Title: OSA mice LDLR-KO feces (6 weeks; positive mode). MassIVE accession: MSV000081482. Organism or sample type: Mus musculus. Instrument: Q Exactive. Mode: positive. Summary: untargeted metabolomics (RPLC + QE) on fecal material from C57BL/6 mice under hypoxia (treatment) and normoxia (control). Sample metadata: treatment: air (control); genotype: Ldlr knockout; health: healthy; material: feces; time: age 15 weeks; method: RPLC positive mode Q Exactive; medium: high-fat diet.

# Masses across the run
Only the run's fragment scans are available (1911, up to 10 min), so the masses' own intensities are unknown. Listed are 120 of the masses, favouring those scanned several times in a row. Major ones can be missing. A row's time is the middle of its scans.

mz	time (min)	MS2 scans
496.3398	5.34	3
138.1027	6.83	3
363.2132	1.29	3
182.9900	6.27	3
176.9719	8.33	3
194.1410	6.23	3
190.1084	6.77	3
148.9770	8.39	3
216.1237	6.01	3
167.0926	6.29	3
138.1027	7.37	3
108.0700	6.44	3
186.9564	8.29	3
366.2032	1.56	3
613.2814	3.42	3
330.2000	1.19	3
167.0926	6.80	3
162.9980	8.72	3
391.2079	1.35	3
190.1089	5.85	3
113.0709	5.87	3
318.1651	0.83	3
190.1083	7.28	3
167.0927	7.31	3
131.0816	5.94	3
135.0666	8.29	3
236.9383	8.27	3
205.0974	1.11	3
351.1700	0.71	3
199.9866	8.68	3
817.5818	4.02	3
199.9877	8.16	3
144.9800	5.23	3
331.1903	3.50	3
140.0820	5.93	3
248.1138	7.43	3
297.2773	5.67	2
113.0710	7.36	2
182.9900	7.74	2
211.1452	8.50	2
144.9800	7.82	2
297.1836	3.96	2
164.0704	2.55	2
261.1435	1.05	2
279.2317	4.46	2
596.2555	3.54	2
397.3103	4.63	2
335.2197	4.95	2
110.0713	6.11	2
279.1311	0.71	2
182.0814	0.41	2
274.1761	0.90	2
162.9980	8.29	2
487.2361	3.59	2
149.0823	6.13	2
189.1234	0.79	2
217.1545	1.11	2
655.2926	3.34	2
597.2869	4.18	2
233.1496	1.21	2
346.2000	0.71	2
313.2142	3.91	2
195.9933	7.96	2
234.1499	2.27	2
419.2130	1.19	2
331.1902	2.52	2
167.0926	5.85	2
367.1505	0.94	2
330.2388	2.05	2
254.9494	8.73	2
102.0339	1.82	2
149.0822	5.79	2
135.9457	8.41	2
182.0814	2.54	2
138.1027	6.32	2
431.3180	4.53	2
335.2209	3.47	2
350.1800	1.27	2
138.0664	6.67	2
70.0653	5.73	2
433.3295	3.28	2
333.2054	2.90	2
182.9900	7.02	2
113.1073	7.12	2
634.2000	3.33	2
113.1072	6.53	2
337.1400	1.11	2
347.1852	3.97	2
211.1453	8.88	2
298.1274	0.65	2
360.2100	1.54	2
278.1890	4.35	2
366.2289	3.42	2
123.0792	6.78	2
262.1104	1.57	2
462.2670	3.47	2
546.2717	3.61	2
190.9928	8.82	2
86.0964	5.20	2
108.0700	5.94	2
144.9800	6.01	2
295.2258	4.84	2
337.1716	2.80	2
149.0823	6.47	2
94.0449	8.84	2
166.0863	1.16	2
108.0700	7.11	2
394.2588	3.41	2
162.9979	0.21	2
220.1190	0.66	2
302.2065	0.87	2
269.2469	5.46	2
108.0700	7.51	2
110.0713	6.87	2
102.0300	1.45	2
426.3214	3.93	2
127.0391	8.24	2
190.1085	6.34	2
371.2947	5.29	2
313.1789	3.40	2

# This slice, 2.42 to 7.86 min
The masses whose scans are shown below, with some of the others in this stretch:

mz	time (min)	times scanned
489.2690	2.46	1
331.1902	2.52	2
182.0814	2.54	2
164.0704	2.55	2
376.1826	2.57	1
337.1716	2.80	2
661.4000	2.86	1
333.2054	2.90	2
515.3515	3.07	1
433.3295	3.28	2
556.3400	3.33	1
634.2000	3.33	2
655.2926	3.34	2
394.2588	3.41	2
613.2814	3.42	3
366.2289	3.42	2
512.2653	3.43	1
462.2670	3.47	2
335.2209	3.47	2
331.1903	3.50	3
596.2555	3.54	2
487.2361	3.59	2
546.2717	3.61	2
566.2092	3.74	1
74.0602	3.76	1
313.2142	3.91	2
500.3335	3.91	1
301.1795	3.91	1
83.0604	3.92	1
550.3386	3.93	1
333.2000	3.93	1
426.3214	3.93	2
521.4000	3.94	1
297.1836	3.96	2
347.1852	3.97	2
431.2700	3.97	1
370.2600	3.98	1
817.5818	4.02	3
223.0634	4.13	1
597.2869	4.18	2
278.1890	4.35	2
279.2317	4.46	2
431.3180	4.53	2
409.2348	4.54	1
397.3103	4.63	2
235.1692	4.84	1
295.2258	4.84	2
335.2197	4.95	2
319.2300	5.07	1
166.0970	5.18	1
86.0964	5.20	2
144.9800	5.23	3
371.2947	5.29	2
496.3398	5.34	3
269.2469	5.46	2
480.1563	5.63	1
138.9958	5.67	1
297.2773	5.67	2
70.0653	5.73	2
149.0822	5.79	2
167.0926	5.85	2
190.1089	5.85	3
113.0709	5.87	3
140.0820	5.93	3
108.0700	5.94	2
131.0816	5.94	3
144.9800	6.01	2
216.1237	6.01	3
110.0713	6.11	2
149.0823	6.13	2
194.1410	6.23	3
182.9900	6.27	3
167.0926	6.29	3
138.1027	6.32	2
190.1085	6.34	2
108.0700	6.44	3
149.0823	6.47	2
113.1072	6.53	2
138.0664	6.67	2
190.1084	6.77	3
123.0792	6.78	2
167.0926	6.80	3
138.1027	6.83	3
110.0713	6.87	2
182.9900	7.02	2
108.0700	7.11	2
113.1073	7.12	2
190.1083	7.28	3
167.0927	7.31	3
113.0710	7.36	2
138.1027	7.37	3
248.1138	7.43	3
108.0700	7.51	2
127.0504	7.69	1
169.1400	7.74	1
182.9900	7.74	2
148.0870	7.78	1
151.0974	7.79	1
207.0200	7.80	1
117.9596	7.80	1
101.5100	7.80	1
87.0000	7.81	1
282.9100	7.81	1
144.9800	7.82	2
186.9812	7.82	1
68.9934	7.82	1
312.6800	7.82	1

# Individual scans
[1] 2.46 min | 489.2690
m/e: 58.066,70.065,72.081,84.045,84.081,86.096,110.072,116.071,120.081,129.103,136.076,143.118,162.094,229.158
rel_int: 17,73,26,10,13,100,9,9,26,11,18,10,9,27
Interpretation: By mass alone: 143.118 C7H15N2O+, 129.103 C6H13N2O+, 120.081 C8H10N+, 116.071 C5H10NO2+, 86.096 C5H12N+, 84.081 C5H10N+, 84.045 C4H6NO+, 72.081 C4H10N+, 70.065 C4H8N+, 58.066 C3H8N+. Often a marker: 120.081 (phenylalanine immonium), 86.096 (leucine or isoleucine immonium), 70.065 (proline immonium); isomers are possible.

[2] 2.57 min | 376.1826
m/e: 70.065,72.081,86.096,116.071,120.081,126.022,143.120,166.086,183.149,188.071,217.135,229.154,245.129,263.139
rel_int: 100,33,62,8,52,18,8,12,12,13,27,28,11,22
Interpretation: By mass alone: 120.081 C8H10N+, 116.071 C5H10NO2+, 86.096 C5H12N+, 72.081 C4H10N+, 70.065 C4H8N+. Often a marker: 120.081 (phenylalanine immonium), 86.096 (leucine or isoleucine immonium), 70.065 (proline immonium); isomers are possible.

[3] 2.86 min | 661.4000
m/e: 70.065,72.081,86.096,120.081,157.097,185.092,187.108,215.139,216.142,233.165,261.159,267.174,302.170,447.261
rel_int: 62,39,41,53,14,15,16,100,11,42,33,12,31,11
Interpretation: By mass alone: 120.081 C8H10N+, 86.096 C5H12N+, 72.081 C4H10N+, 70.065 C4H8N+. Often a marker: 120.081 (phenylalanine immonium), 86.096 (leucine or isoleucine immonium), 70.065 (proline immonium); isomers are possible.

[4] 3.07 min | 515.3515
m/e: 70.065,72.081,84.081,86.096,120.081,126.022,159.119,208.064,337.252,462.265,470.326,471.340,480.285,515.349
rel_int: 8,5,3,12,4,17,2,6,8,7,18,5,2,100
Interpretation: By mass alone: 120.081 C8H10N+, 86.096 C5H12N+, 84.081 C5H10N+, 72.081 C4H10N+, 70.065 C4H8N+. Often a marker: 120.081 (phenylalanine immonium), 86.096 (leucine or isoleucine immonium), 84.081 (lysine or pipecolate immonium); isomers are possible.

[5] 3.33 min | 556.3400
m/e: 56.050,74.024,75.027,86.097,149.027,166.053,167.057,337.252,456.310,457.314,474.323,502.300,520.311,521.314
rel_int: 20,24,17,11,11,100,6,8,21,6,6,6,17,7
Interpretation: By mass alone: 86.097 C5H12N+, 74.024 C2H4NO2+, 56.050 C3H6N+.

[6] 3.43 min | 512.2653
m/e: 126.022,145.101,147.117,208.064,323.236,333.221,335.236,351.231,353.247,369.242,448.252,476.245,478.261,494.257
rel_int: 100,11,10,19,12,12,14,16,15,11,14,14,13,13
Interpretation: C26H42NO7S+; most likely C26H41NO7S as [M+H]+. No structure assigned.
Peak formulas, by exact mass:
m/z 126.022 C2H8NO3S+
m/z 145.101 C11H13+
m/z 147.117 C11H15+
m/z 208.064 C7H14NO4S+
m/z 323.236 C23H31O+
m/z 333.221 C24H29O+
m/z 335.236 C24H31O+
m/z 351.231 C24H31O2+
m/z 353.247 C24H33O2+
m/z 369.242 C24H33O3+
m/z 448.252 C25H38NO4S+
m/z 476.245 C26H38NO5S+
m/z 494.257 C26H40NO6S+

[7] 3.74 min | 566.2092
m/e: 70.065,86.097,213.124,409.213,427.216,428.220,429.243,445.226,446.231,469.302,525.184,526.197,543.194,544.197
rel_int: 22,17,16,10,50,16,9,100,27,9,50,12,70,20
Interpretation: By mass alone: 86.097 C5H12N+, 70.065 C4H8N+. Often a marker: 86.097 (leucine or isoleucine immonium), 70.065 (proline immonium); isomers are possible.

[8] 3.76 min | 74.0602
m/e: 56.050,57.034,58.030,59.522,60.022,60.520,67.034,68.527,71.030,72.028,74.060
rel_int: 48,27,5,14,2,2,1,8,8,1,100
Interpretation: C3H8NO+; most likely C3H7NO as [M+H]+. No structure assigned.
Peak formulas, by exact mass:
m/z 56.050 C3H6N+
m/z 57.034 C3H5O+
m/z 58.030 C2H4NO+
m/z 74.060 C3H8NO+ (precursor)
Candidates for C3H7NO [M+H]+, with the chance of each:
Aminoacetone, CC(=O)CN (13%)
Propanamide, CCC(N)=O (4%)
3-Aminopropanal, NCCC=O (3%)
something else (80%)

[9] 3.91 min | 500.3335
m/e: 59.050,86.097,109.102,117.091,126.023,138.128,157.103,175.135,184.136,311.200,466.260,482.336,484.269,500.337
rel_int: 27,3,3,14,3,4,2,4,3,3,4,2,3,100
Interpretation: By mass alone: 138.128 C9H16N+, 86.097 C5H12N+, 59.050 C3H7O+.

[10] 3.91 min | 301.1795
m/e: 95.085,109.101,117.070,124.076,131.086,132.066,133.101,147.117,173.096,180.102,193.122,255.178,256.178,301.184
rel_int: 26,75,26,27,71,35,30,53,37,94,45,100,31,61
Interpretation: By mass alone: 147.117 C11H15+, 133.101 C10H13+, 131.086 C10H11+, 124.076 C7H10NO+, 117.070 C9H9+, 109.101 C8H13+, 95.085 C7H11+.

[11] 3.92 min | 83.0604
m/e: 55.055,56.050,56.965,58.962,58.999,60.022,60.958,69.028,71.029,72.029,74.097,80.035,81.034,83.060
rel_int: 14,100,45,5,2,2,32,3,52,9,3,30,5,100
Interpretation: Composition C4H7N2+; not identified further. This scan alone may not settle the call.

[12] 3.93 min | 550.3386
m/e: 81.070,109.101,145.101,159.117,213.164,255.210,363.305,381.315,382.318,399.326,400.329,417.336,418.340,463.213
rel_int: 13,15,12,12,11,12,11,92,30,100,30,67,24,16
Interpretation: C27H52NO8S+; most likely C27H48O8S as [M+NH4]+. No structure assigned.

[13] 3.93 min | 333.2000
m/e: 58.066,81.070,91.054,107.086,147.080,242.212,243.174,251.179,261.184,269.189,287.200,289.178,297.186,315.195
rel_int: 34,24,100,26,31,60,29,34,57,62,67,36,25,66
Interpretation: By mass alone: 107.086 C8H11+, 91.054 C7H7+, 81.070 C6H9+, 58.066 C3H8N+. Often a marker: 91.054 (benzyl or tropylium); isomers are possible.

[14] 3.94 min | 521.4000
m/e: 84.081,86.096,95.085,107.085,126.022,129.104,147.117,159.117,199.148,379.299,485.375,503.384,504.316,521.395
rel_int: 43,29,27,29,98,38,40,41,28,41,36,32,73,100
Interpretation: By mass alone: 159.117 C12H15+, 147.117 C11H15+, 107.085 C8H11+, 95.085 C7H11+, 86.096 C5H12N+, 84.081 C5H10N+. Often a marker: 86.096 (leucine or isoleucine immonium), 84.081 (lysine or pipecolate immonium); isomers are possible.

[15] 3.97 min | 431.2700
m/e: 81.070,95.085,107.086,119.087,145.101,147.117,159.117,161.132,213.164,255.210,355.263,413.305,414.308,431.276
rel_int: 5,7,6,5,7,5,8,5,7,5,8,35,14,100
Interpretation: By mass alone: 161.132 C12H17+, 159.117 C12H15+, 147.117 C11H15+, 145.101 C11H13+, 107.086 C8H11+, 95.085 C7H11+, 81.070 C6H9+.

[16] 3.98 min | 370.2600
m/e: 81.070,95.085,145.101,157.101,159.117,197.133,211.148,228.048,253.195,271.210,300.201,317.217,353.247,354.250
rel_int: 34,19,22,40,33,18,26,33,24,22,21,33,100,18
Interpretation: C20H36NO5+; most likely C20H32O5 as [M+NH4]+. No structure assigned.
Peak formulas, by exact mass:
m/z 81.070 C6H9+
m/z 95.085 C7H11+
m/z 145.101 C11H13+
m/z 157.101 C12H13+
m/z 159.117 C12H15+
m/z 197.133 C15H17+
m/z 253.195 C19H25+

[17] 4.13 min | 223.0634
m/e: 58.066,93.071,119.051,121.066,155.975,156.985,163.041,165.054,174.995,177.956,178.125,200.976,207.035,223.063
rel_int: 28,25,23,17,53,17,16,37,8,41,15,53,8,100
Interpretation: Reads as metal adduct ion.

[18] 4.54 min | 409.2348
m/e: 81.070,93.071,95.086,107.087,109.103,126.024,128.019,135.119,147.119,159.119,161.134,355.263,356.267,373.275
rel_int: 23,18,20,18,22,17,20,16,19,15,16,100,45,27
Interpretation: By mass alone: 95.086 C7H11+, 93.071 C7H9+, 81.070 C6H9+.

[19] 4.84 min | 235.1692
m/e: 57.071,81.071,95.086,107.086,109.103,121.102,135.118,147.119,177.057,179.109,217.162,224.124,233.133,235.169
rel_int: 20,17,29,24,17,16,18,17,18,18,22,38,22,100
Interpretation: Composition C15H23O2+; not identified further.

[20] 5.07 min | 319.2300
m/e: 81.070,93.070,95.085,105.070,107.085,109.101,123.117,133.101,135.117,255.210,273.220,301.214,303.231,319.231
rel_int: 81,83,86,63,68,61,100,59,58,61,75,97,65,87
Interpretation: By mass alone: 109.101 C8H13+, 107.085 C8H11+, 105.070 C8H9+, 95.085 C7H11+, 93.070 C7H9+, 81.070 C6H9+.

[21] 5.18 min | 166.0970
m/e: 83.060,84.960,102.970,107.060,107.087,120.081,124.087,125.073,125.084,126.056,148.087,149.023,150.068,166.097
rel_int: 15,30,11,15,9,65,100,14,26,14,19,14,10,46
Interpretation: C8H12N3O+; most likely C8H11N3O as [M+H]+. No structure assigned.
Peak formulas, by exact mass:
m/z 83.060 C4H7N2+
m/z 107.060 C6H7N2+
m/z 124.087 C6H10N3+
m/z 148.087 C8H10N3+
m/z 166.097 C8H12N3O+ (precursor)
Candidates for C8H11N3O [M+H]+, with the chance of each:
CC(=O)Nc1cc(C)cc(N)n1 (in silico) (4%)
CC(=O)Nc1c(N)cccc1N (in silico) (3%)
CC(=O)Nc1ccc(C)c(N)n1 (in silico) (3%)
something else (90%)

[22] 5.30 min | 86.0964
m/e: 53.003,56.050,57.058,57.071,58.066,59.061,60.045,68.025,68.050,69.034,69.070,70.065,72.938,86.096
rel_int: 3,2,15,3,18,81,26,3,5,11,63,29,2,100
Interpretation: Composition C5H12N+; not identified further. Possibly formed in the source.
Peak formulas, by exact mass:
m/z 58.066 C3H8N+
m/z 69.070 C5H9+
m/z 70.065 C4H8N+
m/z 86.096 C5H12N+ (precursor)

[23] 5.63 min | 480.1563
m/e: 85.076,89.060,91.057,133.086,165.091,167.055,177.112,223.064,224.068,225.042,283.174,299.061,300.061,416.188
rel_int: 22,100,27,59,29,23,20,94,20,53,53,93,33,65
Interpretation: Reads as siloxane background ion.

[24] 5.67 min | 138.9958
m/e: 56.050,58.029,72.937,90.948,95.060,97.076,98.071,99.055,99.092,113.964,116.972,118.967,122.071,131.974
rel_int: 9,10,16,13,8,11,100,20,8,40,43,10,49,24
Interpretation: Unassigned.

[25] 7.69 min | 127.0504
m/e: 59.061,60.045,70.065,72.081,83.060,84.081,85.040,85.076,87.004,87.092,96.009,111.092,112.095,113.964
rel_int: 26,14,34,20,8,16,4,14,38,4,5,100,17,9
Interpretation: By mass alone: 83.060 C4H7N2+, 60.045 C2H6NO+.

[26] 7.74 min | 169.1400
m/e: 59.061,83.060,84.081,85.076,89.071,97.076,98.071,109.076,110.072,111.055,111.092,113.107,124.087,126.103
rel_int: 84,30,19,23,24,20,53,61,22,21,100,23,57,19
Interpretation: Unknown.

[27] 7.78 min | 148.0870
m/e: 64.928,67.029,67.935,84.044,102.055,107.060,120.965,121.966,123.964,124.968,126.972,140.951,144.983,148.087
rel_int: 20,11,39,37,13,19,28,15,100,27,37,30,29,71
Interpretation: Ion formula probably C8H10N3+. This scan alone may not settle the call. Some main peaks are unassigned, so the spectrum may be mixed.

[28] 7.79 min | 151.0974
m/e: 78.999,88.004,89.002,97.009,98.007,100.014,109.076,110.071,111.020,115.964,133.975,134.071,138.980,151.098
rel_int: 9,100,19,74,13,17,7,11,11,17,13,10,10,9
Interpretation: Composition C7H11N4+; not identified further. This scan alone may not settle the call. Some main peaks are unassigned, so the spectrum may be mixed.

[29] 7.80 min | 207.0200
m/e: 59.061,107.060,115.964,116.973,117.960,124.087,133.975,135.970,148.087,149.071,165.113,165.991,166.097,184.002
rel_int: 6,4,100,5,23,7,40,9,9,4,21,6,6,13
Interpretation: Reads as inorganic or metal-containing ion. This scan alone may not settle the call.

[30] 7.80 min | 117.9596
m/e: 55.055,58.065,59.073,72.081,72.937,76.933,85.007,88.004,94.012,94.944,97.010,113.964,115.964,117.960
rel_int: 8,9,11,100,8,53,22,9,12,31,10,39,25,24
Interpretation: No annotation.

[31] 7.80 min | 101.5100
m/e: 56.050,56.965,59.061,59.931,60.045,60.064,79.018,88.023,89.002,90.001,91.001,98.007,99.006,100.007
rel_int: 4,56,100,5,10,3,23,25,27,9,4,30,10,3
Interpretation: Unknown.

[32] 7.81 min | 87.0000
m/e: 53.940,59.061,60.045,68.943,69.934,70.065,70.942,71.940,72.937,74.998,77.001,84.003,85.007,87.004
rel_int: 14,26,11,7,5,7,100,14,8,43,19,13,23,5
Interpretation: No confident match or formula.

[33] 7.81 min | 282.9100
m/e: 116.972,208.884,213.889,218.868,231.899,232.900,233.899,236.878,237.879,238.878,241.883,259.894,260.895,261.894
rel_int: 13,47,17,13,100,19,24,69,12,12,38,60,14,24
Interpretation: Reads as inorganic or metal-containing ion.

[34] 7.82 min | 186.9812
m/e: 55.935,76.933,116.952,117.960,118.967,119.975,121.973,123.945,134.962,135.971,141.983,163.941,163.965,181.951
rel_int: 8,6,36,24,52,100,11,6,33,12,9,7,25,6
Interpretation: Reads as inorganic or metal-containing ion.

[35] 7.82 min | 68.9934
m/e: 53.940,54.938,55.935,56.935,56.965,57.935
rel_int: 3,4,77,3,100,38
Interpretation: Reads as inorganic or metal-containing ion.

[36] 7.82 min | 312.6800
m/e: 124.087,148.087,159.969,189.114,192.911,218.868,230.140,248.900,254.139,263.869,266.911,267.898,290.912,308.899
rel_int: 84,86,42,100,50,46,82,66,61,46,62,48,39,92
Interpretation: Reads as inorganic or metal-containing ion. This scan alone may not settle the call.

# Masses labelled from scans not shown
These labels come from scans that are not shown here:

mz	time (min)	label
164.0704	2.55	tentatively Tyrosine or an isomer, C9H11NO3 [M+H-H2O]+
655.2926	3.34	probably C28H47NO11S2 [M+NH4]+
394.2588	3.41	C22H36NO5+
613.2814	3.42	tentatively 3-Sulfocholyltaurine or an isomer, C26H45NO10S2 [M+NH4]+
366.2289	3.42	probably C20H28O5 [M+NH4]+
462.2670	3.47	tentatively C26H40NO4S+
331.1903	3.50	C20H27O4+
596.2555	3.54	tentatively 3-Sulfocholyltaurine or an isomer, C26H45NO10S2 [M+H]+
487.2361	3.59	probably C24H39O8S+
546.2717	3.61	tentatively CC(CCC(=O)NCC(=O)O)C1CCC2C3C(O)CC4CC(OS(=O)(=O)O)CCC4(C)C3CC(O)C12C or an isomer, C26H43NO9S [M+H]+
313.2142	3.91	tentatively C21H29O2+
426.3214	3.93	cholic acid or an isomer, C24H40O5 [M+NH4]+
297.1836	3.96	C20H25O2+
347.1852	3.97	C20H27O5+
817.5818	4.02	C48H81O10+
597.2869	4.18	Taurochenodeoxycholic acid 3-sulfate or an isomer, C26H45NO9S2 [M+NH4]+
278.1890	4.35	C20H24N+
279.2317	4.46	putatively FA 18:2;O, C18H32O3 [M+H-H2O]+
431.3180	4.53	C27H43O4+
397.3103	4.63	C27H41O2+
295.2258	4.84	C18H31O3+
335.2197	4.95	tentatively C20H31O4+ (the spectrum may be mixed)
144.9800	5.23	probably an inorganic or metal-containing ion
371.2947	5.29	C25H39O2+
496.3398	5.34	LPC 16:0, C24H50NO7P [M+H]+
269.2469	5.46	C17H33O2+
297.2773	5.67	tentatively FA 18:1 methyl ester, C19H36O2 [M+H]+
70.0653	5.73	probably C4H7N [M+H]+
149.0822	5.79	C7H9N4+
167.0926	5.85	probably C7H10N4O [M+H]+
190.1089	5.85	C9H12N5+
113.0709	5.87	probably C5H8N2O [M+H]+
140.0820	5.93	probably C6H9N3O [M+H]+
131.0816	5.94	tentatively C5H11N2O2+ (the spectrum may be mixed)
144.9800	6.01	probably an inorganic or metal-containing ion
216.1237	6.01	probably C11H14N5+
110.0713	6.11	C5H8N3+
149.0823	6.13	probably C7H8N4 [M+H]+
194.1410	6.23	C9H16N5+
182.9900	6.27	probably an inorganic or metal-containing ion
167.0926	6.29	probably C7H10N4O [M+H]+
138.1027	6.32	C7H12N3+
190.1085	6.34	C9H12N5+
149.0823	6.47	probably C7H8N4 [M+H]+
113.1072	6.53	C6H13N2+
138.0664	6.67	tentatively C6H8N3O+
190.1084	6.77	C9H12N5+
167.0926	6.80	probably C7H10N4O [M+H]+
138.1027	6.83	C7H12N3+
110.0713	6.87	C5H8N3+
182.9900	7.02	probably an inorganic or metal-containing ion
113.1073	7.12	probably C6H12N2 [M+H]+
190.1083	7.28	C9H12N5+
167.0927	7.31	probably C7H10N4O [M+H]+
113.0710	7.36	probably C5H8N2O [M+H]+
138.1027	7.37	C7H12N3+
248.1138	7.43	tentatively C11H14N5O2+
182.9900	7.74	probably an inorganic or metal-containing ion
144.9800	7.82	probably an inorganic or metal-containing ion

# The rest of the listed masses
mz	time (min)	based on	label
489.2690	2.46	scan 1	unknown
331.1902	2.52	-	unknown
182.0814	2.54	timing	probably [M+H]+ of the molecule that gives 164.0704 (tentatively Tyrosine or an isomer)
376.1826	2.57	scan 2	unknown
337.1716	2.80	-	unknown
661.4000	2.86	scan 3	unknown
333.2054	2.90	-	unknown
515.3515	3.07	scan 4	unknown
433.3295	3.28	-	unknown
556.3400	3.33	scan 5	unknown
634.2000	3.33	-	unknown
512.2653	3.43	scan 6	probably C26H41NO7S [M+H]+
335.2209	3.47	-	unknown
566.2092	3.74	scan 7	unknown
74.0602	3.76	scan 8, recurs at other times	probably C3H7NO [M+H]+ (perhaps background, or a peak's tail)
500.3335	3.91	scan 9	unknown
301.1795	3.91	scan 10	unknown
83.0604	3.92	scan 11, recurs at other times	probably C4H7N2+ (perhaps background, or a peak's tail)
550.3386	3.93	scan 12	probably C27H48O8S [M+NH4]+
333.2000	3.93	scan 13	unknown
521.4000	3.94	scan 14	unknown
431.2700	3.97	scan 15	unknown
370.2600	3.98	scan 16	probably C20H32O5 [M+NH4]+
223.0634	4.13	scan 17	probably a metal adduct ion
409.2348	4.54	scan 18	unknown
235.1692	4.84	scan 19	probably C15H23O2+
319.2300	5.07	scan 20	unknown
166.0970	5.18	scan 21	probably C8H11N3O [M+H]+
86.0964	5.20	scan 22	C5H12N+
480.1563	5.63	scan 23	probably a siloxane background ion
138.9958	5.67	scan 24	unknown
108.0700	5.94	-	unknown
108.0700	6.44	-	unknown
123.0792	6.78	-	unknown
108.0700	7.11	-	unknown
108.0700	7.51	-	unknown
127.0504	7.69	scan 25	unknown
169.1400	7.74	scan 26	unknown
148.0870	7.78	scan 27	tentatively C8H10N3+ (the spectrum may be mixed)
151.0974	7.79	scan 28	probably C7H11N4+ (the spectrum may be mixed)
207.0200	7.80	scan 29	probably an inorganic or metal-containing ion
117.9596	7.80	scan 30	unknown
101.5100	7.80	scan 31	unknown
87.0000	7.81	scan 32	unknown
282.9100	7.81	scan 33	probably an inorganic or metal-containing ion
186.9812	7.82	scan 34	probably an inorganic or metal-containing ion
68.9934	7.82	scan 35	probably an inorganic or metal-containing ion
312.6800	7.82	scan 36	probably an inorganic or metal-containing ion

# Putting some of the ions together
- At 2.55 min, 2 masses probably come from one molecule, tentatively Tyrosine or an isomer (C9H11NO3): 164.0704 [M+H-H2O]+ and 182.0814 [M+H]+.